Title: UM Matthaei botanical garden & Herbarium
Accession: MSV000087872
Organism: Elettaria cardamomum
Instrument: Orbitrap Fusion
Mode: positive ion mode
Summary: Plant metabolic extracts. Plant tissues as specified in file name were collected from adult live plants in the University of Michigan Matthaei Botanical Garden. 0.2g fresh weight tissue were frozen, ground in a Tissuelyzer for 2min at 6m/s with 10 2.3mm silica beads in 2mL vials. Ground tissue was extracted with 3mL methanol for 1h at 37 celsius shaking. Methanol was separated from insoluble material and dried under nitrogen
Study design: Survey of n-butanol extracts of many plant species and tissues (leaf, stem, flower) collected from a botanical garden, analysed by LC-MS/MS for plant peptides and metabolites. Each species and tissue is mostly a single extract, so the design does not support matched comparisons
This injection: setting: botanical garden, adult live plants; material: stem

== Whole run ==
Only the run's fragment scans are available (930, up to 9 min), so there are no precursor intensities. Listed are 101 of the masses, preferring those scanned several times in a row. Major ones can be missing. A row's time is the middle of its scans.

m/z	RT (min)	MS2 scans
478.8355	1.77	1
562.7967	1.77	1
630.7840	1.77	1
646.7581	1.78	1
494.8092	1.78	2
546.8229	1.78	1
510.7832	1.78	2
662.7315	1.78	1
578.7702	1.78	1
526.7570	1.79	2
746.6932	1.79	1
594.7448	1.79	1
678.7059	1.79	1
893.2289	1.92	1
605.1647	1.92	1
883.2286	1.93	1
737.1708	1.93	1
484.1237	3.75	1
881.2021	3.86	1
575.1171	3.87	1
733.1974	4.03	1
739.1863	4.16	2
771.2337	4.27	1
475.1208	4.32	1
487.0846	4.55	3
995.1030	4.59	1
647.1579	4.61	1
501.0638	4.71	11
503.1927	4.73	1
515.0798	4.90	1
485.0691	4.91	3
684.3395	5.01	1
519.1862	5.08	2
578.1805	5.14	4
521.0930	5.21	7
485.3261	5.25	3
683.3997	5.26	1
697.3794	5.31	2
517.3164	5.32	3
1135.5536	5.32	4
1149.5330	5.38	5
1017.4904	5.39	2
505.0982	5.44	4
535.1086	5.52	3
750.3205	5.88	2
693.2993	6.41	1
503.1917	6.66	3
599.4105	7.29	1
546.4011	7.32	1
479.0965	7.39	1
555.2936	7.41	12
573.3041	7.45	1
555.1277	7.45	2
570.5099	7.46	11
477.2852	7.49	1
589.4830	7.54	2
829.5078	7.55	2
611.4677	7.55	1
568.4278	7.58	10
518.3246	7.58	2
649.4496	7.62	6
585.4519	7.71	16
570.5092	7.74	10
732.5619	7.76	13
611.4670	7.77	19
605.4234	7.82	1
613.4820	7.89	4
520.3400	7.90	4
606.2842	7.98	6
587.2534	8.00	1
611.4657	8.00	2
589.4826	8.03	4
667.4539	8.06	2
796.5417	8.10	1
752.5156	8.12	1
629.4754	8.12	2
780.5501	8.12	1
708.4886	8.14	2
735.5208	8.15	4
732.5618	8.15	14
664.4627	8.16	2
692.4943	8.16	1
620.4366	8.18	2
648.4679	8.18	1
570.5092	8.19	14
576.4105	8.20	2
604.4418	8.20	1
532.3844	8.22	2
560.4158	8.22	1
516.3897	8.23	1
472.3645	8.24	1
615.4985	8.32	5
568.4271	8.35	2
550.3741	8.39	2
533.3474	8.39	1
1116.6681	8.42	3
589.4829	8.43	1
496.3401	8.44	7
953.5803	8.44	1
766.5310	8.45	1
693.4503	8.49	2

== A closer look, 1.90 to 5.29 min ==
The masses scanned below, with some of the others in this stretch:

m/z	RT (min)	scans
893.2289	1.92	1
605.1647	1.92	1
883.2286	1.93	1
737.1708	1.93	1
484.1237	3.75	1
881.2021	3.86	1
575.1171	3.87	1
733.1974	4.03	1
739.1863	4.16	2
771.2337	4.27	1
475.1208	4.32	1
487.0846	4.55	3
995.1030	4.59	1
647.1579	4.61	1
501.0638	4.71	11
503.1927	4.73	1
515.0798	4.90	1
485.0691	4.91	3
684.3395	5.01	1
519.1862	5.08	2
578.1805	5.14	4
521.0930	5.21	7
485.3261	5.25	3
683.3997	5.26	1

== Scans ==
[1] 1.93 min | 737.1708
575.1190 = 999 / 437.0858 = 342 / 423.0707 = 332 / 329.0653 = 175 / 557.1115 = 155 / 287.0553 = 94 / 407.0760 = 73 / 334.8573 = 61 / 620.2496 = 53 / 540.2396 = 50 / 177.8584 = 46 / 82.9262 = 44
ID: [M]+ of C36H33O17; a weak lead is OCC1OC(Oc2cc3c(O)cc(O)c(C4c5c(O)cc(O)cc5OC(c5ccc(O)c(O)c5)C4O)c3[o+]c2-c2ccc(O)c(O)c2)C(O)C(O)C1O or something close to it. Estimated probability 0.51.
Peaks: m/z 287.0553 C15H11O6+; m/z 329.0653 C17H13O7+; m/z 407.0760 C22H15O8+; m/z 423.0707 C22H15O9+; m/z 437.0858 C23H17O9+; m/z 557.1115 C23H25O16+ loss of C13H8O; m/z 575.1190 C30H23O12+ loss of C6H10O5

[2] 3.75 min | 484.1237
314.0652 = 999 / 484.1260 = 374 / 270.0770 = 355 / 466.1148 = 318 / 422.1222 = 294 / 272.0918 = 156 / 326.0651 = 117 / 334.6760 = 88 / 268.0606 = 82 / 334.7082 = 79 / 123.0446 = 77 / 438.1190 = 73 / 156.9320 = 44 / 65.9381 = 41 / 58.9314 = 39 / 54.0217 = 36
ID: Level 4: C24H22NO10+.
Peaks: m/z 123.0446 C7H7O2+; m/z 268.0606 C15H10NO4+; m/z 270.0770 C15H12NO4+; m/z 272.0918 C15H14NO4+; m/z 314.0652 C16H12NO6+ loss of C8H10O4; m/z 326.0651 C17H12NO6+ loss of C7H10O4; m/z 422.1222 C23H20NO7+ loss of CH2O3; m/z 438.1190 C23H20NO8+ loss of CH2O2; m/z 466.1148 C24H20NO9+ loss of H2O; m/z 484.1260 C24H22NO10+ precursor

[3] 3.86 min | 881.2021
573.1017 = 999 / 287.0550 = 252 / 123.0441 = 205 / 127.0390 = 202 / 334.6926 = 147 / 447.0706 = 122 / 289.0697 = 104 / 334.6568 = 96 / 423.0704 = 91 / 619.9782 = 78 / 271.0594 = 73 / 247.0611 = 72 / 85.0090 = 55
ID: Best ion formula, uncertain: C38H41O24+. This ion alone may not settle the call. Some main peaks are unassigned, so the spectrum may be mixed.

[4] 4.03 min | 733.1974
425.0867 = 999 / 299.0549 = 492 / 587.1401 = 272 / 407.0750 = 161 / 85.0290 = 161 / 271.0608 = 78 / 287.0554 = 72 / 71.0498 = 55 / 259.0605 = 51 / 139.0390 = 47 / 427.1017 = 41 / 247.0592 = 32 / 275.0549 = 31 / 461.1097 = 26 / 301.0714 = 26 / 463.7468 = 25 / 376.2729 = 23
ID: C34H37O18+; most likely C34H36O18 as [M+H]+. No structure assigned. Estimated probability 0.71.
Peaks: m/z 71.0498 C4H7O+; m/z 85.0290 C4H5O2+; m/z 139.0390 C7H7O3+; m/z 259.0605 C14H11O5+; m/z 271.0608 C15H11O5+; m/z 287.0554 C15H11O6+; m/z 299.0549 C16H11O6+; m/z 407.0750 C22H15O8+; m/z 425.0867 C22H17O9+; m/z 427.1017 C22H19O9+; m/z 587.1401 C28H27O14+ loss of C6H10O4

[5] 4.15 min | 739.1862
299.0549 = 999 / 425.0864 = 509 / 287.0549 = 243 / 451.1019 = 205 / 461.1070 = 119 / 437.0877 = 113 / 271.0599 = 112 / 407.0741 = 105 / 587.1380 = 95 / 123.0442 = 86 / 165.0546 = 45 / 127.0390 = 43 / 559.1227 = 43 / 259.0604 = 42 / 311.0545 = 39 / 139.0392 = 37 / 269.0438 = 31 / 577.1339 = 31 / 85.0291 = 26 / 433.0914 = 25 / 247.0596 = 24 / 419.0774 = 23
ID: [M+H]+ of C36H34O17; a weak lead is OCC1OC(OC2C3c4c(O)cc(O)cc4OC2(c2ccc(O)c(O)c2)Oc2cc(O)c4c(c23)OC(c2ccc(O)c(O)c2)C(O)C4)C(O)C(O)C1O or something close to it. Estimated probability 0.52. Class: Flavonoids.
Peaks: m/z 123.0442 C7H7O2+; m/z 127.0390 C6H7O3+; m/z 165.0546 C9H9O3+; m/z 259.0604 C14H11O5+; m/z 271.0599 C15H11O5+; m/z 287.0549 C15H11O6+; m/z 299.0549 C16H11O6+; m/z 425.0864 C22H17O9+; m/z 437.0877 C23H17O9+; m/z 451.1019 C24H19O9+; m/z 461.1070 C22H21O11+; m/z 559.1227 C30H23O11+ loss of C6H12O6; m/z 587.1380 C28H27O14+ loss of C8H8O3
Ranked candidates for C36H34O17 [M+H]+: OCC1OC(OC2C3c4c(O)cc(O)cc4OC2(c2ccc(O)c(O)c2)Oc2cc(O)c4c(c23)OC(c2ccc(O)c(O)c2)C(O)C4)C(O)C(O)C1O (13%); OCC1OC(Oc2cc(O)c3c(c2)OC2(c4ccc(O)c(O)c4)Oc4cc(O)c5c(c4C3C2O)OC(c2ccc(O)c(O)c2)C(O)C5)C(O)C(O)C1O (in silico) (4%); none of these (83%)

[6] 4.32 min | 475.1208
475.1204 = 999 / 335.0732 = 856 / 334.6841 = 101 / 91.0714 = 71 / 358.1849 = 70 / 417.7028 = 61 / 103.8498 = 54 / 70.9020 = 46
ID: Best ion formula, uncertain: C21H24NaO11+. Estimated probability 0.81.
Peaks: m/z 335.0732 C14H16NaO8+ loss of C7H8O3; m/z 475.1204 C21H24NaO11+ precursor

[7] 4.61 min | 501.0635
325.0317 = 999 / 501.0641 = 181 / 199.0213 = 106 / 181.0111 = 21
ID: [M+Na]+ of C21H18O13; probably Quercetin-3-O-glucuronide, O=C(O)C1OC(Oc2c(-c3ccc(O)c(O)c3)oc3cc(O)cc(O)c3c2=O)C(O)C(O)C1O or a near isomer. Estimated probability 0.84. Class: Flavonoids.
Peaks: m/z 199.0213 C6H8NaO6+; m/z 325.0317 C15H10NaO7+ loss of C6H8O6; m/z 501.0641 C21H18NaO13+ precursor

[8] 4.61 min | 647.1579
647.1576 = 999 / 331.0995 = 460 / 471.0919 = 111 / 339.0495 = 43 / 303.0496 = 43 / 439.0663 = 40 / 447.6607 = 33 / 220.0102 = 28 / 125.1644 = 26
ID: C28H32NaO16+; most likely C28H32O16 as [M+Na]+. No structure assigned. Estimated probability 0.97. Class: Flavonoids.
Peaks: m/z 303.0496 C15H11O7+; m/z 331.0995 C12H20NaO9+; m/z 439.0663 C20H16NaO10+; m/z 647.1576 C28H32NaO16+ precursor
Ranked candidates for C28H32O16 [M+Na]+: Isorhamnetin 3-O-neohesperidoside, COc1cc(-c2oc3cc(O)cc(O)c3c(=O)c2OC2OC(CO)C(O)C(O)C2OC2OC(C)C(O)C(O)C2O)ccc1O (10%); COc1cc(-c2oc3cc(OC4OC(COC5OC(C)C(O)C(O)C5O)C(O)C(O)C4O)cc(O)c3c(=O)c2O)ccc1O (7%); COc1cc(-c2oc3cc(O)cc(O)c3c(=O)c2OC2OC(CO)C(OC3OC(C)C(O)C(O)C3O)C(O)C2O)ccc1O (4%); isorhamnetin-3-O-rutinoside, COc1cc(-c2oc3cc(O)cc(O)c3c(=O)c2OC2OC(COC3OC(C)C(O)C(O)C3O)C(O)C(O)C2O)ccc1O (3%); none of these (76%)

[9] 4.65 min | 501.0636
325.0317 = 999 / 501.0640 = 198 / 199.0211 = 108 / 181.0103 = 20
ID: [M+Na]+ of C21H18O13; probably Quercetin-3-O-glucuronide, O=C(O)C1OC(Oc2c(-c3ccc(O)c(O)c3)oc3cc(O)cc(O)c3c2=O)C(O)C(O)C1O or a near isomer. Estimated probability 0.84. Class: Flavonoids.
Peaks: m/z 199.0211 C6H8NaO6+; m/z 325.0317 C15H10NaO7+ loss of C6H8O6; m/z 501.0640 C21H18NaO13+ precursor

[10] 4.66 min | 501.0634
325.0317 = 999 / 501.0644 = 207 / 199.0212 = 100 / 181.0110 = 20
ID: [M+Na]+ of C21H18O13; probably Quercetin-3-O-glucuronide, O=C(O)C1OC(Oc2c(-c3ccc(O)c(O)c3)oc3cc(O)cc(O)c3c2=O)C(O)C(O)C1O or a near isomer. Estimated probability 0.84. Class: Flavonoids.
Peaks: m/z 199.0212 C6H8NaO6+; m/z 325.0317 C15H10NaO7+ loss of C6H8O6; m/z 501.0644 C21H18NaO13+ precursor

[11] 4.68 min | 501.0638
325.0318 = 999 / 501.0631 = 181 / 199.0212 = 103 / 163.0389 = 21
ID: [M+Na]+ of C21H18O13; probably Quercetin-3-O-glucuronide, O=C(O)C1OC(Oc2c(-c3ccc(O)c(O)c3)oc3cc(O)cc(O)c3c2=O)C(O)C(O)C1O or a near isomer. Estimated probability 0.84. Class: Flavonoids.
Peaks: m/z 199.0212 C6H8NaO6+; m/z 325.0318 C15H10NaO7+ loss of C6H8O6; m/z 501.0631 C21H18NaO13+ precursor

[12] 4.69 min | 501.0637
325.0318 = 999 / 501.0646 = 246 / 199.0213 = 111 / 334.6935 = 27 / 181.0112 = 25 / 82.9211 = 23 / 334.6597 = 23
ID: [M+Na]+ of C21H18O13; probably Quercetin-3-O-glucuronide, O=C(O)C1OC(Oc2c(-c3ccc(O)c(O)c3)oc3cc(O)cc(O)c3c2=O)C(O)C(O)C1O or a near isomer. Estimated probability 0.84. Class: Flavonoids.
Peaks: m/z 199.0213 C6H8NaO6+; m/z 325.0318 C15H10NaO7+ loss of C6H8O6; m/z 501.0646 C21H18NaO13+ precursor

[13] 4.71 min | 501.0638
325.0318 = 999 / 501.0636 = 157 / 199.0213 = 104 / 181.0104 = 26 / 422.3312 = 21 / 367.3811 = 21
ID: [M+Na]+ of C21H18O13; probably Quercetin-3-O-glucuronide, O=C(O)C1OC(Oc2c(-c3ccc(O)c(O)c3)oc3cc(O)cc(O)c3c2=O)C(O)C(O)C1O or a near isomer. Estimated probability 0.84. Class: Flavonoids.
Peaks: m/z 199.0213 C6H8NaO6+; m/z 325.0318 C15H10NaO7+ loss of C6H8O6; m/z 501.0636 C21H18NaO13+ precursor

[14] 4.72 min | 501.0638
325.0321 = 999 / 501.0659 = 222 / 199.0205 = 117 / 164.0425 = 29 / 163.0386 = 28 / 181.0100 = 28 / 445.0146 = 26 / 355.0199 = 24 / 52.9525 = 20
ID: [M+Na]+ of C21H18O13; probably Quercetin-3-O-glucuronide, O=C(O)C1OC(Oc2c(-c3ccc(O)c(O)c3)oc3cc(O)cc(O)c3c2=O)C(O)C(O)C1O or a near isomer. Estimated probability 0.83. Class: Flavonoids.
Peaks: m/z 199.0205 C6H8NaO6+; m/z 325.0321 C15H10NaO7+ loss of C6H8O6; m/z 501.0659 C21H18NaO13+ precursor

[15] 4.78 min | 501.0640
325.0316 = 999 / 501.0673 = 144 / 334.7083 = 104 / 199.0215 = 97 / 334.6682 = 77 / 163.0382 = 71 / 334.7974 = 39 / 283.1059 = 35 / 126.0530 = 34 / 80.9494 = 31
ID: Composition C21H18NaO13+; not identified further. This scan alone may not settle the call. Estimated probability 0.96.
Peaks: m/z 163.0382 C9H7O3+; m/z 199.0215 C6H8NaO6+; m/z 325.0316 C15H10NaO7+ loss of C6H8O6; m/z 501.0673 C21H18NaO13+ precursor

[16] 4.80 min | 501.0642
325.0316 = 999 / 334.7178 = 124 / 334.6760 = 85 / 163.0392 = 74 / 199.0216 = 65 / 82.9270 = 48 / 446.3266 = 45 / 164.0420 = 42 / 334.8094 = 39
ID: [M+Na]+ of C21H18O13; a weak lead is Quercetin 7-glucuronide, O=C(O)C1OC(Oc2cc(O)c3c(=O)c(O)c(-c4ccc(O)c(O)c4)oc3c2)C(O)C(O)C1O or something close to it. Estimated probability 0.51. Class: Flavonoids.
Peaks: m/z 163.0392 C9H7O3+; m/z 199.0216 C6H8NaO6+; m/z 325.0316 C15H10NaO7+ loss of C6H8O6

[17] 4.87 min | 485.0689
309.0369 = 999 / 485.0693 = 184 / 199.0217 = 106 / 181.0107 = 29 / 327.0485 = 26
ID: [M+Na]+ of C21H18O12; a weak lead is Kaempferol 3-glucuronide, O=C(O)C1OC(Oc2c(-c3ccc(O)cc3)oc3cc(O)cc(O)c3c2=O)C(O)C(O)C1O or something close to it. Estimated probability 0.62. Class: Flavonoids.
Peaks: m/z 199.0217 C6H8NaO6+; m/z 309.0369 C15H10NaO6+ loss of C6H8O6; m/z 485.0693 C21H18NaO12+ precursor

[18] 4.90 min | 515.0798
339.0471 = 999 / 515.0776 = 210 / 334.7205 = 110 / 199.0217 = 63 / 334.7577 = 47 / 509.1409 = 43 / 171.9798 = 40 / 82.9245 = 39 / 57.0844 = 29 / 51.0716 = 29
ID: Composition C22H20NaO13+; not identified further. Estimated probability 0.93.
Peaks: m/z 199.0217 C6H8NaO6+; m/z 339.0471 C16H12NaO7+ loss of C6H8O6; m/z 515.0776 C22H20NaO13+ precursor
Ranked candidates for C22H20O13 [M+Na]+: COc1cc(-c2oc3cc(O)cc(O)c3c(=O)c2OC2(O)C(C(=O)O)OCC(O)C2O)ccc1O (11%); COc1ccc(-c2oc3cc(O)cc(O)c3c(=O)c2O)cc1OC1(O)C(C(=O)O)OCC(O)C1O (3%); none of these (86%)

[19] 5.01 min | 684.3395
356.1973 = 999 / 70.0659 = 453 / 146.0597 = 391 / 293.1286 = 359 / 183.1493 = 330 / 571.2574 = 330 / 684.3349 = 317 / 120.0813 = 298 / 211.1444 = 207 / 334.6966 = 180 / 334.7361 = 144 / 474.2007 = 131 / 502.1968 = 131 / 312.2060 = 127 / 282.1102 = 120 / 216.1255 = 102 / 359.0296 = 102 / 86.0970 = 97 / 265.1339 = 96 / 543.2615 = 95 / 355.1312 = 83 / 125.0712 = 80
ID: C38H46N5O7+; most likely C38H45N5O7 as [M+H]+. No structure assigned. Estimated probability 0.94.
Peaks: m/z 70.0659 C4H8N+; m/z 86.0970 C5H12N+; m/z 120.0813 C8H10N+; m/z 125.0712 C6H9N2O+; m/z 146.0597 C9H8NO+; m/z 183.1493 C10H19N2O+; m/z 211.1444 C11H19N2O2+; m/z 216.1255 C11H14N5+; m/z 265.1339 C17H17N2O+; m/z 293.1286 C18H17N2O2+; m/z 312.2060 C19H26N3O+; m/z 356.1973 C20H26N3O3+; m/z 502.1968 C28H28N3O6+ loss of C10H18N2O; m/z 543.2615 C31H35N4O5+ loss of C7H11NO2; m/z 684.3349 C38H46N5O7+ precursor

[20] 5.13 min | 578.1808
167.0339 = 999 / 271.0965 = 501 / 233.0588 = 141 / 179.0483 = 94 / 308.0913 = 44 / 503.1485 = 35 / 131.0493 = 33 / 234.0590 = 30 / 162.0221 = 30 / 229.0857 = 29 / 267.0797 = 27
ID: C26H32N3O10S+; most likely C26H31N3O10S as [M+H]+. No structure assigned. Estimated probability 0.99. Class: Carboxylic acids and derivatives.
Peaks: m/z 167.0339 C8H7O4+; m/z 179.0483 C5H11N2O3S+
Ranked candidates for C26H31N3O10S [M+H]+: COc1cc(O)cc(O)c1C(=O)CC(SCC(NC(=O)CCC(N)C(=O)O)C(=O)NCC(=O)O)c1ccccc1 (in silico) (13%); none of these (87%)

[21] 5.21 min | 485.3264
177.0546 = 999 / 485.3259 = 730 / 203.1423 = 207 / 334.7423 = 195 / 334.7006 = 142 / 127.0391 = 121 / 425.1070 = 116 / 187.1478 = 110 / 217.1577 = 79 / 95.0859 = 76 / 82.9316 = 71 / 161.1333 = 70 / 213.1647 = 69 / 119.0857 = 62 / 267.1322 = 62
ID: Best ion formula, uncertain: C30H45O5+. Estimated probability 0.88.
Peaks: m/z 95.0859 C7H11+; m/z 119.0857 C9H11+; m/z 127.0391 C6H7O3+; m/z 161.1333 C12H17+; m/z 177.0546 C10H9O3+; m/z 187.1478 C14H19+; m/z 203.1423 C14H19O+; m/z 213.1647 C16H21+; m/z 485.3259 C30H45O5+ precursor
Ranked candidates for C30H44O5 [M+H]+: COc1cc(C=CC(=O)OCCC(C)CCC2C(C)=CCC3C(C)(C)CC(O)CC23C)ccc1O (14%); none of these (86%)

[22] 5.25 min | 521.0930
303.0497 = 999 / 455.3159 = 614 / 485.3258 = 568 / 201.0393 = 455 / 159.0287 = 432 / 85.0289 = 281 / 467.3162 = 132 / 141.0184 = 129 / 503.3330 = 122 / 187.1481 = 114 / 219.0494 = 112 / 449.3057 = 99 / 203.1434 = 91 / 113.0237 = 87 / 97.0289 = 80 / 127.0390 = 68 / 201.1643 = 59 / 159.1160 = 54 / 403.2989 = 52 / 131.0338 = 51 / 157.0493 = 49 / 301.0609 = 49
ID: [M+H]+ of C23H20O14; a weak lead is CC(=O)OC1C(Oc2c(-c3ccc(O)c(O)c3)oc3cc(O)cc(O)c3c2=O)OC(C(=O)O)C(O)C1O or something close to it. Estimated probability 0.52. Class: Flavonoids.
Peaks: m/z 85.0289 C4H5O2+; m/z 97.0289 C5H5O2+; m/z 113.0237 C5H5O3+; m/z 127.0390 C6H7O3+; m/z 131.0338 C5H7O4+; m/z 141.0184 C6H5O4+; m/z 157.0493 C7H9O4+; m/z 159.0287 C6H7O5+; m/z 201.0393 C8H9O6+; m/z 219.0494 C8H11O7+; m/z 303.0497 C15H11O7+
Ranked candidates for C23H20O14 [M+H]+: CC(=O)OC1C(Oc2c(-c3ccc(O)c(O)c3)oc3cc(O)cc(O)c3c2=O)OC(C(=O)O)C(O)C1O (26%); CC(=O)OC1C(O)C(Oc2c(-c3ccc(O)c(O)c3)oc3cc(O)cc(O)c3c2=O)OC(C(=O)O)C1O (in silico) (6%); none of these (68%)

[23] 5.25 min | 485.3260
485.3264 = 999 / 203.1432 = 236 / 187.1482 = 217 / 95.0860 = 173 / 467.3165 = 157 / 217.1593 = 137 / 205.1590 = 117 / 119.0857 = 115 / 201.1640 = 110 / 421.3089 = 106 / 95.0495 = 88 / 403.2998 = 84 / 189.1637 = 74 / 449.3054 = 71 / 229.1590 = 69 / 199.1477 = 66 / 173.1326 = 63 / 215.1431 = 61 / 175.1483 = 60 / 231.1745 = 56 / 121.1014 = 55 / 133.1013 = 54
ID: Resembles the [M+H]+ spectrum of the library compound (C=C(C)C1CCC2(C(=O)O)CCC3(C)C(CCC4C5(C)CCC(=O)C(C)(C)C5C(O)CC43C)C12, m/z 471.3469); the precursor differs by +O -H2. That gives C30H44O5 ([M+H]+). The scaffold is a hypothesis.
Peaks: m/z 95.0495 C6H7O+; m/z 95.0860 C7H11+; m/z 119.0857 C9H11+; m/z 121.1014 C9H13+; m/z 133.1013 C10H13+; m/z 173.1326 C13H17+; m/z 175.1483 C13H19+; m/z 187.1482 C14H19+; m/z 189.1637 C14H21+; m/z 199.1477 C15H19+; m/z 201.1640 C15H21+; m/z 203.1432 C14H19O+; m/z 205.1590 C14H21O+; m/z 215.1431 C15H19O+; m/z 217.1593 C15H21O+; m/z 229.1590 C16H21O+; m/z 231.1745 C16H23O+; m/z 403.2998 C29H39O+; m/z 421.3089 C29H41O2+ loss of CH2O2 + H2O; m/z 449.3054 C30H41O3+ loss of 2 H2O; m/z 467.3165 C30H43O4+ loss of H2O; m/z 485.3264 C30H45O5+ precursor

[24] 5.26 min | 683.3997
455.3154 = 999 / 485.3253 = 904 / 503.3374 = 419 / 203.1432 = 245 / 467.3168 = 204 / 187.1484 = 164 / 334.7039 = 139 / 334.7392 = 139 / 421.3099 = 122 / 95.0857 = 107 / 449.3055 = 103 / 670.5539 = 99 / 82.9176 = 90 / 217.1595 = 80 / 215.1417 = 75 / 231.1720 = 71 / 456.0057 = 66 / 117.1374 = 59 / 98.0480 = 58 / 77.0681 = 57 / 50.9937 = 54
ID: C36H59O12+; most likely C36H58O12 as [M+H]+. No structure assigned. Estimated probability 0.96.
Peaks: m/z 95.0857 C7H11+; m/z 187.1484 C14H19+; m/z 203.1432 C14H19O+; m/z 217.1595 C15H21O+; m/z 455.3154 C29H43O4+; m/z 485.3253 C30H45O5+ loss of C6H14O7; m/z 503.3374 C30H47O6+ loss of C6H12O6

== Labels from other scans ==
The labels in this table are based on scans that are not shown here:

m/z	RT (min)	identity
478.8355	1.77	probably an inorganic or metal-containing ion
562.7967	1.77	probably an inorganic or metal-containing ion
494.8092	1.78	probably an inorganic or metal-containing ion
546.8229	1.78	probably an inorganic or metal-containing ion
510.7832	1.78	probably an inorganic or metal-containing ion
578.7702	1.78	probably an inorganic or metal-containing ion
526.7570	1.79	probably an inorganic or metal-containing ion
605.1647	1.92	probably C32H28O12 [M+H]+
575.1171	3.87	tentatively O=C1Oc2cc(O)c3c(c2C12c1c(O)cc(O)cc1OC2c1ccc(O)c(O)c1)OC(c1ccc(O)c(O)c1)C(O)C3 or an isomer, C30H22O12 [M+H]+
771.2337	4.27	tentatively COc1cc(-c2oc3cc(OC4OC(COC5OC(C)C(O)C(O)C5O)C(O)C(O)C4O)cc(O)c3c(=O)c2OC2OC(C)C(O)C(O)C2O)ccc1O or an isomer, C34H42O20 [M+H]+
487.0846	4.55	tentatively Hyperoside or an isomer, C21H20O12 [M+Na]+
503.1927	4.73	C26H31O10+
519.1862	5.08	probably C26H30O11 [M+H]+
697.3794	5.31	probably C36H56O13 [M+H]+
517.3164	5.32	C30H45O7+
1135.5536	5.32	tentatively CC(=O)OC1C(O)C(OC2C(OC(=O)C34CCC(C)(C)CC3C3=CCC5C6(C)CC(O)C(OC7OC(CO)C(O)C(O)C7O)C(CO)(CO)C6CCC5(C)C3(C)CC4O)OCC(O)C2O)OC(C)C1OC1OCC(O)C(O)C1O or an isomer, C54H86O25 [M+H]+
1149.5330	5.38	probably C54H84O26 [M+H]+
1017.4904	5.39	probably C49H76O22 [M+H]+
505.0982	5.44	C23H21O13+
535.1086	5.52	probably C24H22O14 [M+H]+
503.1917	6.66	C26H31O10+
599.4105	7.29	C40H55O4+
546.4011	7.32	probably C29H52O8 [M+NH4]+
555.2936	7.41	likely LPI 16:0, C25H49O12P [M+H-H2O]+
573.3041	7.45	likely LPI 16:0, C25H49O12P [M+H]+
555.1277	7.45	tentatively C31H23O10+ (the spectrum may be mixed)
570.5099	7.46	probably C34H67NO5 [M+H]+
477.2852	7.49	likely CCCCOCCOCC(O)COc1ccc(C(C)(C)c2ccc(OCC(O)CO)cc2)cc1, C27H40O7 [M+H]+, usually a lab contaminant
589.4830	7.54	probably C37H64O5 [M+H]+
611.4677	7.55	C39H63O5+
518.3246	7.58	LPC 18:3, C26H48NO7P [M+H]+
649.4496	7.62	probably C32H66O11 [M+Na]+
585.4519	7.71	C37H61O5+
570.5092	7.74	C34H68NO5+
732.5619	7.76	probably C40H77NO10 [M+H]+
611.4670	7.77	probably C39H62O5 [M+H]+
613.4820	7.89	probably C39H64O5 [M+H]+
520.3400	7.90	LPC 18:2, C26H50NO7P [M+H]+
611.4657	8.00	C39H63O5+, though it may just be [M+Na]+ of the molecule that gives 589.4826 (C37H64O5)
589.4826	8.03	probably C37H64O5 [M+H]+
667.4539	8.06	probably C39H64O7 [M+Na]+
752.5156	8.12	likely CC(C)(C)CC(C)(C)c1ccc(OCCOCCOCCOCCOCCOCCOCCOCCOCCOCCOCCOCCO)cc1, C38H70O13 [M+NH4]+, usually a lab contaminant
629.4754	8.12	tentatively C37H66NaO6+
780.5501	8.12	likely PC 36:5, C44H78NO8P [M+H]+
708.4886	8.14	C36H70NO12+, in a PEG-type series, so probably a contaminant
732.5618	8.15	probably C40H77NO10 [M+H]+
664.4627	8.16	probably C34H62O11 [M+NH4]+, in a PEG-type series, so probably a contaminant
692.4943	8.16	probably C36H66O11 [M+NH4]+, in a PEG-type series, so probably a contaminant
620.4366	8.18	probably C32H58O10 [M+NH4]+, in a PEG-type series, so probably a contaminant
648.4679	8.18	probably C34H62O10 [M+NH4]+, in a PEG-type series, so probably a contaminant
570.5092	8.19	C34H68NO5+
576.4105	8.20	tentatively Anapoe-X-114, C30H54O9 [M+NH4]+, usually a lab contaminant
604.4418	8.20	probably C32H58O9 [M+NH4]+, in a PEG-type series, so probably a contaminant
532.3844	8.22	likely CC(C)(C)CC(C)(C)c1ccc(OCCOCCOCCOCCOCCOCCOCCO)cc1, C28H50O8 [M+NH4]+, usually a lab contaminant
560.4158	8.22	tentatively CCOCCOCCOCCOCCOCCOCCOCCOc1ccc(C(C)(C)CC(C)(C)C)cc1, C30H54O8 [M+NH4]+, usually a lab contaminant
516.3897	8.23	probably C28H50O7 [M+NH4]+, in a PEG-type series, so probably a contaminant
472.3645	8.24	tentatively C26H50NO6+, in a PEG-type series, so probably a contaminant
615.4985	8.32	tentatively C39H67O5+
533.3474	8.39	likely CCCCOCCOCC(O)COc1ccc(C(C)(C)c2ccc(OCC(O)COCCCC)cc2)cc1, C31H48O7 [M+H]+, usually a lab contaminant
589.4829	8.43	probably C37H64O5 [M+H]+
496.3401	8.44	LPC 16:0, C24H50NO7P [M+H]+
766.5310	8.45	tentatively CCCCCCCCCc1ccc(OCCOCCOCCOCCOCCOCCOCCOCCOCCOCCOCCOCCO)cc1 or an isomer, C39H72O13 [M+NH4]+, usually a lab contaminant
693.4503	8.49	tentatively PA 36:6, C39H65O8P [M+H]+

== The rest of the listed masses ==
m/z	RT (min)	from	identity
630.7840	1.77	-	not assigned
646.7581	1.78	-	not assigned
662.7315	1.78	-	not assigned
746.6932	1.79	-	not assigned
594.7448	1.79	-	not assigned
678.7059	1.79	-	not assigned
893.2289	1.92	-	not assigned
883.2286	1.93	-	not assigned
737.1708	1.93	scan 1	tentatively OCC1OC(Oc2cc3c(O)cc(O)c(C4c5c(O)cc(O)cc5OC(c5ccc(O)c(O)c5)C4O)c3[o+]c2-c2ccc(O)c(O)c2)C(O)C(O)C1O or an isomer, C36H33O17 [M]+
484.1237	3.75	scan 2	C24H22NO10+
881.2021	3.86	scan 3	tentatively C38H41O24+ (the spectrum may be mixed)
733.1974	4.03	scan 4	probably C34H36O18 [M+H]+
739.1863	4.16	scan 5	tentatively OCC1OC(OC2C3c4c(O)cc(O)cc4OC2(c2ccc(O)c(O)c2)Oc2cc(O)c4c(c23)OC(c2ccc(O)c(O)c2)C(O)C4)C(O)C(O)C1O or an isomer, C36H34O17 [M+H]+
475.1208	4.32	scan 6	tentatively C21H24NaO11+
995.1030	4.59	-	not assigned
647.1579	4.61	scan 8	probably C28H32O16 [M+Na]+
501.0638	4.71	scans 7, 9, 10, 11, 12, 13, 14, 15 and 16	likely Quercetin-3-O-glucuronide or an isomer, C21H18O13 [M+Na]+
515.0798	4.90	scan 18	C22H20NaO13+
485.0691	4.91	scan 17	tentatively Kaempferol 3-glucuronide or an isomer, C21H18O12 [M+Na]+
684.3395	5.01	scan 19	probably C38H45N5O7 [M+H]+
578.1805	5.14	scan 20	probably C26H31N3O10S [M+H]+
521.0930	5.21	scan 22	tentatively CC(=O)OC1C(Oc2c(-c3ccc(O)c(O)c3)oc3cc(O)cc(O)c3c2=O)OC(C(=O)O)C(O)C1O or an isomer, C23H20O14 [M+H]+
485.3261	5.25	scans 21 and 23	probably C30H44O5 [M+H]+
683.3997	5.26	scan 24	probably C36H58O12 [M+H]+
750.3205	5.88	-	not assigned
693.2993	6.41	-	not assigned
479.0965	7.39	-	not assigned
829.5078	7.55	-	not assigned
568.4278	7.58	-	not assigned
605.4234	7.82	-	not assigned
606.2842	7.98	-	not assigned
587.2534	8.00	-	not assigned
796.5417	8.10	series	probably an ethoxylated polymer, in a series 44.026 Da apart in neutral mass
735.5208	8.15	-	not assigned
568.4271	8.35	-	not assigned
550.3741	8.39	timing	probably [M+NH4]+ of the molecule that gives 533.3474 (C31H48O7), usually a lab contaminant
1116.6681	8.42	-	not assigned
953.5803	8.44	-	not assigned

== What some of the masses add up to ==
- At 8.39 min, 2 masses probably come from one molecule, likely CCCCOCCOCC(O)COc1ccc(C(C)(C)c2ccc(OCC(O)COCCCC)cc2)cc1 (C31H48O7), usually a lab contaminant: 533.3474 [M+H]+ and 550.3741 [M+NH4]+.